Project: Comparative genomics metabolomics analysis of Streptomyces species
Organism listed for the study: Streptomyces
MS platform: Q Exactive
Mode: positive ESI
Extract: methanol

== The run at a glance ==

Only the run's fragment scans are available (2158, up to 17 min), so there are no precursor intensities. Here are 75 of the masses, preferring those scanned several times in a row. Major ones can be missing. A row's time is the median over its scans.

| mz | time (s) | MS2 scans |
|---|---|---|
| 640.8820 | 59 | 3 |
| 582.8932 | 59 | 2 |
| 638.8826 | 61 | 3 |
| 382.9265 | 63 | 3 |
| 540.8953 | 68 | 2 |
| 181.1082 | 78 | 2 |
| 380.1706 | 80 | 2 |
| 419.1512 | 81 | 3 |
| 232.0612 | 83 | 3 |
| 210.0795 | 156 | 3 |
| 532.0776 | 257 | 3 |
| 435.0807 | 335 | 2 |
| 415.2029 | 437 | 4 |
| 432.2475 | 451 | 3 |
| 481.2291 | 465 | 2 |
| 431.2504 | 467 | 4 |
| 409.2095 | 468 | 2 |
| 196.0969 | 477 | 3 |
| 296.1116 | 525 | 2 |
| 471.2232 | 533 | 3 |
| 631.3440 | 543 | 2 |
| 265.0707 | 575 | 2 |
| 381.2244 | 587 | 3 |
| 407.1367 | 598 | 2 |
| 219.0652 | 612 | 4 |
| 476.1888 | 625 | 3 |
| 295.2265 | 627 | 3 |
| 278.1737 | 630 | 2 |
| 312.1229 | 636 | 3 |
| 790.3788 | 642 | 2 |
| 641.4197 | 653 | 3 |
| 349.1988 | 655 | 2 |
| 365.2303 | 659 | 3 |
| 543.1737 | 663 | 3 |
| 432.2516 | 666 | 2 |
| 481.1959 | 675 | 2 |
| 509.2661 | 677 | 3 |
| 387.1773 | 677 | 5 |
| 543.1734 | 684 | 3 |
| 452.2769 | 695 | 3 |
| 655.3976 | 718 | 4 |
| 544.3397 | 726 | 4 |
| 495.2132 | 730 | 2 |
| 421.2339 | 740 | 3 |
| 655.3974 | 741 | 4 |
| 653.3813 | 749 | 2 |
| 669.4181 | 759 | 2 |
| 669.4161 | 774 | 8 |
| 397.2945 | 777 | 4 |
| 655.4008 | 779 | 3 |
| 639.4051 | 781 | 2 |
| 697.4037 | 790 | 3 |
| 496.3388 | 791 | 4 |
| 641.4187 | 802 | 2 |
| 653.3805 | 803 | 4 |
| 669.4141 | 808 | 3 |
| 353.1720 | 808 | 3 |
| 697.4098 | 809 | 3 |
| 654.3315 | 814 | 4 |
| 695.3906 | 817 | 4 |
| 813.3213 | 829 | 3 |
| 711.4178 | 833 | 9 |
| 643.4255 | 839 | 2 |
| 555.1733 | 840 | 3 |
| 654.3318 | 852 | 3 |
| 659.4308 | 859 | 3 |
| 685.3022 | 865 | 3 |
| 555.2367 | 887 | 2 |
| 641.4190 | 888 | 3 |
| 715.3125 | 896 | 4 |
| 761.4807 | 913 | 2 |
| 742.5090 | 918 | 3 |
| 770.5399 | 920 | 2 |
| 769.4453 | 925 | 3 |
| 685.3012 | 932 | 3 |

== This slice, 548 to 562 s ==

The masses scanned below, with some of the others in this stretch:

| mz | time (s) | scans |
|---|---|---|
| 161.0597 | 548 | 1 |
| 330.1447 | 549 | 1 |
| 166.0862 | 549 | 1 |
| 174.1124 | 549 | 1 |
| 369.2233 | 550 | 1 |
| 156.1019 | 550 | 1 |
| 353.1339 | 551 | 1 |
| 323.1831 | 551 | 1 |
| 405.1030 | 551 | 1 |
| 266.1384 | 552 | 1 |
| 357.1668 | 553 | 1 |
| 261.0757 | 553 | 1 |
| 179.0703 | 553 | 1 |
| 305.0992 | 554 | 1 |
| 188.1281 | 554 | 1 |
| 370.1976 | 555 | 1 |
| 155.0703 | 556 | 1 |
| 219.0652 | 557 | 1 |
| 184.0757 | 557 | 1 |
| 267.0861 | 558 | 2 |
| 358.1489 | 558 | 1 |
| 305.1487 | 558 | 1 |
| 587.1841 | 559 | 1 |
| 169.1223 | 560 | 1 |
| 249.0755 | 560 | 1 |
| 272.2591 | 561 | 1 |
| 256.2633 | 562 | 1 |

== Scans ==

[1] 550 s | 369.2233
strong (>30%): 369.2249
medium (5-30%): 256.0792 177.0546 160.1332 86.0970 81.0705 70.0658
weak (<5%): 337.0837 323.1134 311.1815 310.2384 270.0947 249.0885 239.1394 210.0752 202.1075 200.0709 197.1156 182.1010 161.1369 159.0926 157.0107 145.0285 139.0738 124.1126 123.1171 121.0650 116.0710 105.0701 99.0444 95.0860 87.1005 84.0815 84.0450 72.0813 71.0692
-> Fragments with one fitting formula: 160.1332 C8H18NO2+, 159.0926 C10H11N2+, 124.1126 C8H14N+, 123.1171 C9H15+, 121.0650 C8H9O+, 116.0710 C5H10NO2+, 105.0701 C8H9+, 99.0444 C5H7O2+, 95.0860 C7H11+, 86.0970 C5H12N+, 84.0815 C5H10N+, 84.0450 C4H6NO+, 81.0705 C6H9+, 72.0813 C4H10N+. No confident formula. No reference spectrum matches.

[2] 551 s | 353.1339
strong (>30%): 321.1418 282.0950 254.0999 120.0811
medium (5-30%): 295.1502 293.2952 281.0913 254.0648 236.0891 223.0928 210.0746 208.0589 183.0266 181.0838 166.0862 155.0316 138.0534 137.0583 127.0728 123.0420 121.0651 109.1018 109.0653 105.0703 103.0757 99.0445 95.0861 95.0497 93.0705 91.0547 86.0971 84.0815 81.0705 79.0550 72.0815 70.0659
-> Fragments with one fitting formula: 121.0651 C8H9O+, 120.0811 C8H10N+, 109.1018 C8H13+, 109.0653 C7H9O+, 105.0703 C8H9+, 103.0757 C5H11O2+, 99.0445 C5H7O2+, 95.0861 C7H11+, 95.0497 C6H7O+, 93.0705 C7H9+, 91.0547 C7H7+, 86.0971 C5H12N+, 84.0815 C5H10N+, 81.0705 C6H9+. No confident formula. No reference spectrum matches.

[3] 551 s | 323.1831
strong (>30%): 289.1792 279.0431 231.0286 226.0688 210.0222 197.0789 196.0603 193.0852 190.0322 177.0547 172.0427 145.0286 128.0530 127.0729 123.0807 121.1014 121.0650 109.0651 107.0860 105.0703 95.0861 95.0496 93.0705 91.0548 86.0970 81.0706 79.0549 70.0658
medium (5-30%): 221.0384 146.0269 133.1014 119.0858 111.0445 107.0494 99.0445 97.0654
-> Fragments with one fitting formula: 133.1014 C10H13+, 123.0807 C8H11O+, 121.1014 C9H13+, 121.0650 C8H9O+, 119.0858 C9H11+, 111.0445 C6H7O2+, 109.0651 C7H9O+, 107.0860 C8H11+, 107.0494 C7H7O+, 105.0703 C8H9+, 99.0445 C5H7O2+, 97.0654 C6H9O+, 95.0861 C7H11+, 95.0496 C6H7O+, 93.0705 C7H9+, 91.0548 C7H7+, 86.0970 C5H12N+, 81.0706 C6H9+, 79.0549 C6H7+. No confident formula. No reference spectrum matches.

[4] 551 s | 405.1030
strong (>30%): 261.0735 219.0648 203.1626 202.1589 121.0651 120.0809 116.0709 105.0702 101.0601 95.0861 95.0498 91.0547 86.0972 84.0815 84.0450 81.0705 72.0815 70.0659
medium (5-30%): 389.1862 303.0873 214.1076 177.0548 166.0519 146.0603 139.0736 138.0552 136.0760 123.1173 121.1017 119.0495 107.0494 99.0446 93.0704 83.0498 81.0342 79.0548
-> Fragments with one fitting formula: 138.0552 C7H8NO2+, 136.0760 C8H10NO+, 123.1173 C9H15+, 121.1017 C9H13+, 121.0651 C8H9O+, 120.0809 C8H10N+, 116.0709 C5H10NO2+, 107.0494 C7H7O+, 105.0702 C8H9+, 101.0601 C5H9O2+, 99.0446 C5H7O2+, 95.0861 C7H11+, 95.0498 C6H7O+, 93.0704 C7H9+, 91.0547 C7H7+, 84.0815 C5H10N+, 84.0450 C4H6NO+, 83.0498 C5H7O+, 81.0705 C6H9+, 81.0342 C5H5O+, 79.0548 C6H7+. No confident formula. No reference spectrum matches.

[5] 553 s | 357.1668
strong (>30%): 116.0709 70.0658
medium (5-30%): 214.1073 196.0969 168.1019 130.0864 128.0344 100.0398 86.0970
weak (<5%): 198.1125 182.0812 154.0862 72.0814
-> C16H25N2O7+; most likely C16H24N2O7 as [M+H]+. No structure assigned. (p = 0.98). Class: Carboxylic acids and derivatives.
Assigned peaks: 70.0658: C4H8N+; 86.0970: C5H12N+; 100.0398: C4H6NO2+; 116.0709: C5H10NO2+; 128.0344: C5H6NO3+; 130.0864: C6H12NO2+; 168.1019: C9H14NO2+ (loss of C7H11NO5); 196.0969: C10H14NO3+ (loss of C6H11NO4); 214.1073: C10H16NO4+ (loss of C6H9NO3)

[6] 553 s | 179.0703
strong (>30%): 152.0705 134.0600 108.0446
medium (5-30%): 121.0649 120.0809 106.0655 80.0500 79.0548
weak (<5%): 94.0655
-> Composition C10H11O3+; not identified further. A better scan would help confirm this. Some main peaks are unassigned, so the spectrum may be mixed.

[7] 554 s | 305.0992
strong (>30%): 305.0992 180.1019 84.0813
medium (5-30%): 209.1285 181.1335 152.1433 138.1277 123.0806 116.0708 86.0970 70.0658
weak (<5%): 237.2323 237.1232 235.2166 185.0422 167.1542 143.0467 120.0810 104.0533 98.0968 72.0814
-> Fragments with one fitting formula: 123.0806 C8H11O+, 116.0708 C5H10NO2+, 86.0970 C5H12N+, 84.0813 C5H10N+, 70.0658 C4H8N+. Formula candidates: C12H21N2O3S2+ 0.23. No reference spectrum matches.

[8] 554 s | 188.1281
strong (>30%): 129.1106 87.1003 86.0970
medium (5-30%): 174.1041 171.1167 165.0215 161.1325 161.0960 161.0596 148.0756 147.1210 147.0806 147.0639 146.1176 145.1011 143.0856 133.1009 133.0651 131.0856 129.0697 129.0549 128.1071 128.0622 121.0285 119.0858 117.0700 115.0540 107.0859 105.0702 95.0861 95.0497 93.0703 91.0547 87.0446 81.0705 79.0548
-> C9H18NO3+; most likely C9H17NO3 as [M+H]+. No structure assigned. Some main peaks are unassigned, so the spectrum may be mixed.

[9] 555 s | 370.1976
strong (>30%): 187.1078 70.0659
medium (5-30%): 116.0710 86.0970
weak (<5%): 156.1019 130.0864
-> C17H28N3O6+; most likely C17H27N3O6 as [M+H]+. No structure assigned. (p = 0.92).
Assigned peaks: 70.0659: C4H8N+; 86.0970: C5H12N+; 116.0710: C5H10NO2+; 130.0864: C6H12NO2+; 156.1019: C8H14NO2+; 187.1078: C8H15N2O3+ (loss of C9H13NO3)

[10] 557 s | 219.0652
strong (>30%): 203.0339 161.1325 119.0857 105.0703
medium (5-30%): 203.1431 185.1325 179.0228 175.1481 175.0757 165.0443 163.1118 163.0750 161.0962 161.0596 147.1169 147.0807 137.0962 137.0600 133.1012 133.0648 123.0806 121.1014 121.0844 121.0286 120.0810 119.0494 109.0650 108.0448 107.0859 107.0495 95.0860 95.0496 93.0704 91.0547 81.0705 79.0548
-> Neutral losses: CO2 to 175.0757, C3H2O3 to 133.0648. Fragments with one fitting formula: 137.0600 C8H9O2+, 133.0648 C9H9O+, 109.0650 C7H9O+, 108.0448 C6H6NO+, 107.0495 C7H7O+, 105.0703 C8H9+, 95.0860 C7H11+, 95.0496 C6H7O+, 93.0704 C7H9+, 91.0547 C7H7+, 81.0705 C6H9+, 79.0548 C6H7+. No confident formula. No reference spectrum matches.

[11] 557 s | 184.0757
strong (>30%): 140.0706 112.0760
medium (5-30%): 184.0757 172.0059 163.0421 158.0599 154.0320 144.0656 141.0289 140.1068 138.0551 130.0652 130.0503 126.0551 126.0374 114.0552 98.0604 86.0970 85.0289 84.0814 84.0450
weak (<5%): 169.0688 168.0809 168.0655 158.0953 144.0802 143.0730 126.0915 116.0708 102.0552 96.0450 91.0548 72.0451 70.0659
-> Ion formula probably C12H10NO+. Possibly formed in the source. Some main peaks are unassigned, so the spectrum may be mixed.

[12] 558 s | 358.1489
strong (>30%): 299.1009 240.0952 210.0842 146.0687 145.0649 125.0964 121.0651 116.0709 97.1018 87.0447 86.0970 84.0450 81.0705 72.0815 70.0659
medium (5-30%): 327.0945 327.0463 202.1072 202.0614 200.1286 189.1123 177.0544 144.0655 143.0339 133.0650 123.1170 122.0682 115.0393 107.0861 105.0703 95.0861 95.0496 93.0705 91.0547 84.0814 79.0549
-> Fragments with one fitting formula: 145.0649 C10H9O+, 144.0655 C6H10NO3+, 125.0964 C8H13O+, 123.1170 C9H15+, 121.0651 C8H9O+, 116.0709 C5H10NO2+, 115.0393 C5H7O3+, 107.0861 C8H11+, 105.0703 C8H9+, 97.1018 C7H13+, 95.0861 C7H11+, 95.0496 C6H7O+, 93.0705 C7H9+, 91.0547 C7H7+, 87.0447 C4H7O2+, 86.0970 C5H12N+, 84.0814 C5H10N+, 84.0450 C4H6NO+, 81.0705 C6H9+, 79.0549 C6H7+. Formula candidates: C16H24NO8+ 0.17. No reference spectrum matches.

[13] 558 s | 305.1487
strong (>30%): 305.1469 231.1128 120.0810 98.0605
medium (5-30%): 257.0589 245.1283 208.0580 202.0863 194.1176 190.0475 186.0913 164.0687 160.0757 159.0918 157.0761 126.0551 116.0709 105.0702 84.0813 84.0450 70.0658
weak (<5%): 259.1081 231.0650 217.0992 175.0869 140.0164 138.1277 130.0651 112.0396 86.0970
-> Neutral losses: C2H4O2 to 245.1283. Fragments with one fitting formula: 160.0757 C10H10NO+, 159.0918 C10H11N2+, 157.0761 C10H9N2+, 126.0551 C6H8NO2+, 120.0810 C8H10N+, 116.0709 C5H10NO2+, 105.0702 C8H9+, 98.0605 C5H8NO+, 84.0813 C5H10N+, 84.0450 C4H6NO+, 70.0658 C4H8N+. Formula candidates: C16H21N2O4+ 0.15. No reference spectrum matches.

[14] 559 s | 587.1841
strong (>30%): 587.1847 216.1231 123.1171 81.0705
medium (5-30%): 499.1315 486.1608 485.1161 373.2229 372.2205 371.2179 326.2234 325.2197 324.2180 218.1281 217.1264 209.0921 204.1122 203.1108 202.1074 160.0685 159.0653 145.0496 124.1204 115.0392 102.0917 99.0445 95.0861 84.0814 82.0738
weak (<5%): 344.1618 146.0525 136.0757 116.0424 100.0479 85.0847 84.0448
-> Fragments with one fitting formula: 136.0757 C8H10NO+, 123.1171 C9H15+, 115.0392 C5H7O3+, 102.0917 C5H12NO+, 99.0445 C5H7O2+, 95.0861 C7H11+, 84.0814 C5H10N+, 84.0448 C4H6NO+, 81.0705 C6H9+. No confident formula. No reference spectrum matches.

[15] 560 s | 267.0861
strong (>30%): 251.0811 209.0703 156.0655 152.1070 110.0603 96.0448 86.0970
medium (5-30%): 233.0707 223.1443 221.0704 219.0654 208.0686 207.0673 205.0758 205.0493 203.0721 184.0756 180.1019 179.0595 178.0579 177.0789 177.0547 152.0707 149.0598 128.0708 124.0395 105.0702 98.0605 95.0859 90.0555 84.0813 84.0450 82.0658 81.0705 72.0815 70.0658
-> Fragments with one fitting formula: 156.0655 C7H10NO3+, 128.0708 C6H10NO2+, 124.0395 C6H6NO2+, 110.0603 C6H8NO+, 105.0702 C8H9+, 98.0605 C5H8NO+, 96.0448 C5H6NO+, 95.0859 C7H11+, 90.0555 C3H8NO2+, 86.0970 C5H12N+, 84.0813 C5H10N+, 84.0450 C4H6NO+, 82.0658 C5H8N+, 81.0705 C6H9+, 70.0658 C4H8N+. No confident formula. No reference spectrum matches.

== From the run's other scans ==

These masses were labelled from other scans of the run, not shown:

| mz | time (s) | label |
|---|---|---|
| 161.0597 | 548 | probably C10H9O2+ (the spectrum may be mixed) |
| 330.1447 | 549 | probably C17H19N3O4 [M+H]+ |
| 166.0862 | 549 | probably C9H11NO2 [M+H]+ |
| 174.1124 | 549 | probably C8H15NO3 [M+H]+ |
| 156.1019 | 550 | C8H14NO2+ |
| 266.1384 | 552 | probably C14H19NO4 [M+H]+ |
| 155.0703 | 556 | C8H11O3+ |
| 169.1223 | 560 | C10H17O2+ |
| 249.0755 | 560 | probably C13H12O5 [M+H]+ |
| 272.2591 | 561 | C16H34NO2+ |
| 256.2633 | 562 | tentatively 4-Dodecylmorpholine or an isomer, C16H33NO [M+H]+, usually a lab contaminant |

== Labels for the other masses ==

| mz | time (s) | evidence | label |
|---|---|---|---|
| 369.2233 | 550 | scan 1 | no label |
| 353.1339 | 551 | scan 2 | no label |
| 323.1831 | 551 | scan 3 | no label |
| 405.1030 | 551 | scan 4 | no label |
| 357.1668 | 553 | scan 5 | probably C16H24N2O7 [M+H]+ |
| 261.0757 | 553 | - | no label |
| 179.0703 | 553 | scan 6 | probably C10H11O3+ (the spectrum may be mixed) |
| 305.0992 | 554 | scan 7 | no label |
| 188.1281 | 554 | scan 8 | probably C9H17NO3 [M+H]+ (the spectrum may be mixed) |
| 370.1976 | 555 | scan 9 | probably C17H27N3O6 [M+H]+ |
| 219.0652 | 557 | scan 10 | no label |
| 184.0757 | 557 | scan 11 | tentatively C12H10NO+ (the spectrum may be mixed) |
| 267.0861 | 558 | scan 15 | no label |
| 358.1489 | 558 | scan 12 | no label |
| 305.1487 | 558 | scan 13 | no label |
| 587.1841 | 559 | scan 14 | no label |